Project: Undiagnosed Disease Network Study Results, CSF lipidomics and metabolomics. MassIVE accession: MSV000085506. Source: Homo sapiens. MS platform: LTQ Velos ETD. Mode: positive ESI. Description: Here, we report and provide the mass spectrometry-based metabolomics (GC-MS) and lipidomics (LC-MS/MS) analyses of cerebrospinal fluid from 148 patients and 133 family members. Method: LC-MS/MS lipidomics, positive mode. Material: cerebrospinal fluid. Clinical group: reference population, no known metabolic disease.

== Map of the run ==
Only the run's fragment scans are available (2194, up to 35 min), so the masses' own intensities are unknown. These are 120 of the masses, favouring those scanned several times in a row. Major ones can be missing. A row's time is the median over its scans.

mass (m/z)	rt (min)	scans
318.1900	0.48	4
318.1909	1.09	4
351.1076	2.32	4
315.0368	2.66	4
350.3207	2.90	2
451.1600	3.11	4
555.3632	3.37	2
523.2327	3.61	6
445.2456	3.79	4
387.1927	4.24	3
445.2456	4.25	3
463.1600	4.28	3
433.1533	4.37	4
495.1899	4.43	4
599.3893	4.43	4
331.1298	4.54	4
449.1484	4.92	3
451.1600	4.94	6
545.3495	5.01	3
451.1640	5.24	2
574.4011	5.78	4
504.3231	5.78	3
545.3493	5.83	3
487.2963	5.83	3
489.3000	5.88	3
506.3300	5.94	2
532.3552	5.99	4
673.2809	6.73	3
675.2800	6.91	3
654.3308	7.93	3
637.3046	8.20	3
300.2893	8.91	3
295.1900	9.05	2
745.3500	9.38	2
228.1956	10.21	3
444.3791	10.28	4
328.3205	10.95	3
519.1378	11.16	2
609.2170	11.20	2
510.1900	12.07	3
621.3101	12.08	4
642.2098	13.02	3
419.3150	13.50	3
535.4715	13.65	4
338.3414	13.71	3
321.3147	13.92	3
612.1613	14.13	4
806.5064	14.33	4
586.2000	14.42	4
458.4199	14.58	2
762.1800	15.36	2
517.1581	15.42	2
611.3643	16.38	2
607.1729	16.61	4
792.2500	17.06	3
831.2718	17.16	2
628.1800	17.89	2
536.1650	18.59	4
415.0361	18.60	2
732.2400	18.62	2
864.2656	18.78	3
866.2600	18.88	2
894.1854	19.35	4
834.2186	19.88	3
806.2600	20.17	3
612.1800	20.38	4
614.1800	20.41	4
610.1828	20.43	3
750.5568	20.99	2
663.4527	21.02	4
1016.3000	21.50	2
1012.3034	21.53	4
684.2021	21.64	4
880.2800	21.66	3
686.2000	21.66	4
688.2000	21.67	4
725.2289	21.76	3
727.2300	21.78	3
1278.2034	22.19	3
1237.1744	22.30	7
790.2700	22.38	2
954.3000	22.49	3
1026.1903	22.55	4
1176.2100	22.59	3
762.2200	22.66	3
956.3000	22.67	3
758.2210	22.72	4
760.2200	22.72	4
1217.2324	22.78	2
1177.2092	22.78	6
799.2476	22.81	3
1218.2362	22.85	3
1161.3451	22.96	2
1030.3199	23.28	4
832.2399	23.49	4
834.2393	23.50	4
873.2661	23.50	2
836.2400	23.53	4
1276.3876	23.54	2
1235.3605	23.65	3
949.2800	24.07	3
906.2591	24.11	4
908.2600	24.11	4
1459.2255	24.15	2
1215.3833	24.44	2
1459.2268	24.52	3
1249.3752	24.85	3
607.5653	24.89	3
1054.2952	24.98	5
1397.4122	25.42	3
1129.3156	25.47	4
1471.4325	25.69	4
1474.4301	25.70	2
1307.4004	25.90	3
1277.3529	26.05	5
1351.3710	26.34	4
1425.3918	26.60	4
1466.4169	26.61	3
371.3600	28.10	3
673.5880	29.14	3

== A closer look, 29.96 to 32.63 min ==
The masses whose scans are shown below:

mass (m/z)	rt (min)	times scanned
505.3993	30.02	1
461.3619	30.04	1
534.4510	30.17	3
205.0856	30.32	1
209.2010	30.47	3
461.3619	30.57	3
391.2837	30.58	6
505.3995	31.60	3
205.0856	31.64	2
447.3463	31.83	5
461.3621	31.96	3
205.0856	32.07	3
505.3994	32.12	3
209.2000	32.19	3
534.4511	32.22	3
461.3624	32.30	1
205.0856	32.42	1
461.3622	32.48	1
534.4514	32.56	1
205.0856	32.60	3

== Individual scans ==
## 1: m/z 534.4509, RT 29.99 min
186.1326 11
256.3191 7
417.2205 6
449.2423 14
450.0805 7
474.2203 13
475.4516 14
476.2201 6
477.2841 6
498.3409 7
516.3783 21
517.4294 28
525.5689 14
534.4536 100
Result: Ion formula probably C33H60NO4+. A better scan would help confirm this.

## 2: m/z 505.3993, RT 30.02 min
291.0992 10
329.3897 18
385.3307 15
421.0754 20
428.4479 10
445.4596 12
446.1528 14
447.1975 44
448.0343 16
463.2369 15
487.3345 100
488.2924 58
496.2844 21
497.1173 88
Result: Ion formula probably C30H53N2O4+. A better scan would help confirm this. Some main peaks are unassigned, so the spectrum may be mixed.

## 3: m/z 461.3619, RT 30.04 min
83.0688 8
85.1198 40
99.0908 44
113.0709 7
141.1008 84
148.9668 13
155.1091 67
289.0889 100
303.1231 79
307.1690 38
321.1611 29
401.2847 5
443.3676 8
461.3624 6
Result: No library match. Formula: undetermined. By mass alone: 113.0709 C5H9N2O+, 99.0908 C5H11N2+.

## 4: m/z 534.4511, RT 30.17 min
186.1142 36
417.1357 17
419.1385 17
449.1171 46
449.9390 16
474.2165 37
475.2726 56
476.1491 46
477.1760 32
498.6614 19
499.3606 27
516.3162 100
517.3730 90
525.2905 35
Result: Ion formula probably C33H60NO4+. A better scan would help confirm this. Some main peaks are unassigned, so the spectrum may be mixed.

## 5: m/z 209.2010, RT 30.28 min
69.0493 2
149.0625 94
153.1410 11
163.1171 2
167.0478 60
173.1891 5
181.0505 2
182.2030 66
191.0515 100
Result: Reads as siloxane background ion. A better scan would help confirm this.

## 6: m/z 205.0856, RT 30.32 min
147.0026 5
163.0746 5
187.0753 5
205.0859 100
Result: Ion formula probably C12H13O3+.
Fragment ions:
  205.0859 = C12H13O3+ precursor
  187.0753 = C12H11O2+ (H2O lost)
  163.0746 = C10H11O2+ (C2H2O lost)

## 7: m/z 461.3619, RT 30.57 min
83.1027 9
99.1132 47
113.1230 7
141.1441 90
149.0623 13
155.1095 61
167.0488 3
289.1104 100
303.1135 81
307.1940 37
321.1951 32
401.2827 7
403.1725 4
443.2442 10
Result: Ion formula probably C29H49O4+. This ion alone may not settle the call. Some main peaks are unassigned, so the spectrum may be mixed.

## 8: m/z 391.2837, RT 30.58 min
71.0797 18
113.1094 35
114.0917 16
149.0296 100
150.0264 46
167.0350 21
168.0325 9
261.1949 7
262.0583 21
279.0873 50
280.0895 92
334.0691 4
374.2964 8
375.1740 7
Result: Ion formula probably C24H39O4+. Some main peaks are unassigned, so the spectrum may be mixed.

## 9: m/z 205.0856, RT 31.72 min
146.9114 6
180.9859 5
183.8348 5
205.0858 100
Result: Ion formula probably C12H13O3+.

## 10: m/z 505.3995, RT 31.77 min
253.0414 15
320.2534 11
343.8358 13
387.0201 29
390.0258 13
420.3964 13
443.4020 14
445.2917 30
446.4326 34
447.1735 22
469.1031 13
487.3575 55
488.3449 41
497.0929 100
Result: Ion formula probably C30H53N2O4+. A better scan would help confirm this. Some main peaks are unassigned, so the spectrum may be mixed.

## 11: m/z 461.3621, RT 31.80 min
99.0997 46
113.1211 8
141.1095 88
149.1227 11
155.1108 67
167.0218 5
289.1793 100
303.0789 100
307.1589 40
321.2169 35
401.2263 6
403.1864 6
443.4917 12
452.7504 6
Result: Ion formula probably C29H49O4+. Some main peaks are unassigned, so the spectrum may be mixed.

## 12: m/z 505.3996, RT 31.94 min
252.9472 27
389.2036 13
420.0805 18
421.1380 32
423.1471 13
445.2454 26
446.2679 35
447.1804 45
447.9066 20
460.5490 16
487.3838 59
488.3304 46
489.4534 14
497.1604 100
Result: Ion formula probably C30H53N2O4+. A better scan would help confirm this. Some main peaks are unassigned, so the spectrum may be mixed.

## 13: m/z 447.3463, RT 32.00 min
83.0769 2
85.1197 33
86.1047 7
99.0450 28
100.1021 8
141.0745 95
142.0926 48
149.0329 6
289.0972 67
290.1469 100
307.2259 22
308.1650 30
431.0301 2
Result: Ion formula probably C28H47O4+. A better scan would help confirm this. Some main peaks are unassigned, so the spectrum may be mixed.

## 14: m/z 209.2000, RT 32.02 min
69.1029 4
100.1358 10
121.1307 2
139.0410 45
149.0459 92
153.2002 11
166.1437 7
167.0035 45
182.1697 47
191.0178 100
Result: Ion formula probably C13H25N2+. A better scan would help confirm this. Some main peaks are unassigned, so the spectrum may be mixed.

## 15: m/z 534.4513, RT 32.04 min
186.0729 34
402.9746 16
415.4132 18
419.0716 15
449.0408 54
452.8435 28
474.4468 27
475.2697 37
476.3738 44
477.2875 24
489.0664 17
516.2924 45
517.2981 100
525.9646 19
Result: Ion formula probably C33H60NO4+. A better scan would help confirm this.

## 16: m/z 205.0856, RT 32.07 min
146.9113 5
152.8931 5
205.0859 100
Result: Ion formula probably C12H13O3+. A better scan would help confirm this.

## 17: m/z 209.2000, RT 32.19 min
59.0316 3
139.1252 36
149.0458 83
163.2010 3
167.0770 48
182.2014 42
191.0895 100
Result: Reads as siloxane background ion. A better scan would help confirm this.

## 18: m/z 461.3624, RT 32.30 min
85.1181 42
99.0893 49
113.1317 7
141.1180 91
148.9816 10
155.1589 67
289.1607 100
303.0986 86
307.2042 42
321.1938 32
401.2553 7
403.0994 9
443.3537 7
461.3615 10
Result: Ion formula probably C29H49O4+. This ion alone may not settle the call. Some main peaks are unassigned, so the spectrum may be mixed.

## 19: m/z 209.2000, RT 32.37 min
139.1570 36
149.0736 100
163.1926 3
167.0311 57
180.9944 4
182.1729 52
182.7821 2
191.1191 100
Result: Ion formula probably C13H25N2+. A better scan would help confirm this. Some main peaks are unassigned, so the spectrum may be mixed.

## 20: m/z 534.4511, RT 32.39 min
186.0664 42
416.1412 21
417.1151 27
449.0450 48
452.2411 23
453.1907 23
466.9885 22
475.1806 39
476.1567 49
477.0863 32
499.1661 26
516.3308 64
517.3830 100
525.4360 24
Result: Ion formula probably C33H60NO4+. A better scan would help confirm this.

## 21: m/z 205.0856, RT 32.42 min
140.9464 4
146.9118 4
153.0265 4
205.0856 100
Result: Ion formula probably C12H13O3+. A better scan would help confirm this.

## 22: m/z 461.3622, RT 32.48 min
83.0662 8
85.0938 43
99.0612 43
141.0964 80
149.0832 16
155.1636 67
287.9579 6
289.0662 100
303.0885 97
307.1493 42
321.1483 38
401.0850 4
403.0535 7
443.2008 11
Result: Ion formula probably C29H49O4+. A better scan would help confirm this. Some main peaks are unassigned, so the spectrum may be mixed.

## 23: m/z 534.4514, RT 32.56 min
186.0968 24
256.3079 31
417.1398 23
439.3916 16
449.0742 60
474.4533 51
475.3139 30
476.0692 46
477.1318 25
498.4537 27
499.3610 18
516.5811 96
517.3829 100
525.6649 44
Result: Ion formula probably C33H60NO4+. A better scan would help confirm this.

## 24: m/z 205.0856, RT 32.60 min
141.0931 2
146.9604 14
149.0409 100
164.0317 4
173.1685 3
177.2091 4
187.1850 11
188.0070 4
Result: Ion formula probably C12H13O3+. A better scan would help confirm this. Some main peaks are unassigned, so the spectrum may be mixed.

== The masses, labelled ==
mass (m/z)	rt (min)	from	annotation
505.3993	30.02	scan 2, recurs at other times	tentatively C30H53N2O4+ (the spectrum may be mixed) (perhaps background, or a peak's tail)
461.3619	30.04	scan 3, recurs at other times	not assigned (perhaps background, or a peak's tail)
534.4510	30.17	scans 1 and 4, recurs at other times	tentatively C33H60NO4+ (perhaps background, or a peak's tail)
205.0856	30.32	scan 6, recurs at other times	tentatively C12H13O3+ (perhaps background, or a peak's tail)
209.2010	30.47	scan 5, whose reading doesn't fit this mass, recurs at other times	not assigned (perhaps background, or a peak's tail)
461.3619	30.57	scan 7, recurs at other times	tentatively C29H49O4+ (the spectrum may be mixed) (perhaps background, or a peak's tail)
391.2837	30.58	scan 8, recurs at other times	tentatively C24H39O4+ (the spectrum may be mixed) (perhaps background, or a peak's tail)
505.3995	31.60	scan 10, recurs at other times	tentatively C30H53N2O4+ (the spectrum may be mixed) (perhaps background, or a peak's tail)
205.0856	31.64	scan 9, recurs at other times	tentatively C12H13O3+ (perhaps background, or a peak's tail)
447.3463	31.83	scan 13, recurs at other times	tentatively C28H47O4+ (the spectrum may be mixed) (perhaps background, or a peak's tail)
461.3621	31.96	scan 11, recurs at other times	tentatively C29H49O4+ (the spectrum may be mixed) (perhaps background, or a peak's tail)
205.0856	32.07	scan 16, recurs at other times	tentatively C12H13O3+ (perhaps background, or a peak's tail)
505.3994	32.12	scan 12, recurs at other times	tentatively C30H53N2O4+ (the spectrum may be mixed) (perhaps background, or a peak's tail)
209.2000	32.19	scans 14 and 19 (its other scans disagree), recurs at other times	tentatively C13H25N2+ (the spectrum may be mixed) (perhaps background, or a peak's tail)
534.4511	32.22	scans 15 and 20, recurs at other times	tentatively C33H60NO4+ (perhaps background, or a peak's tail)
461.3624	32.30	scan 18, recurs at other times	tentatively C29H49O4+ (the spectrum may be mixed) (perhaps background, or a peak's tail)
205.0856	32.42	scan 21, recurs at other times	tentatively C12H13O3+ (perhaps background, or a peak's tail)
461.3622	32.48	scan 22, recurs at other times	tentatively C29H49O4+ (the spectrum may be mixed) (perhaps background, or a peak's tail)
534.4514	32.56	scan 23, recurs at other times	tentatively C33H60NO4+ (perhaps background, or a peak's tail)
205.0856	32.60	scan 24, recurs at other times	tentatively C12H13O3+ (the spectrum may be mixed) (perhaps background, or a peak's tail)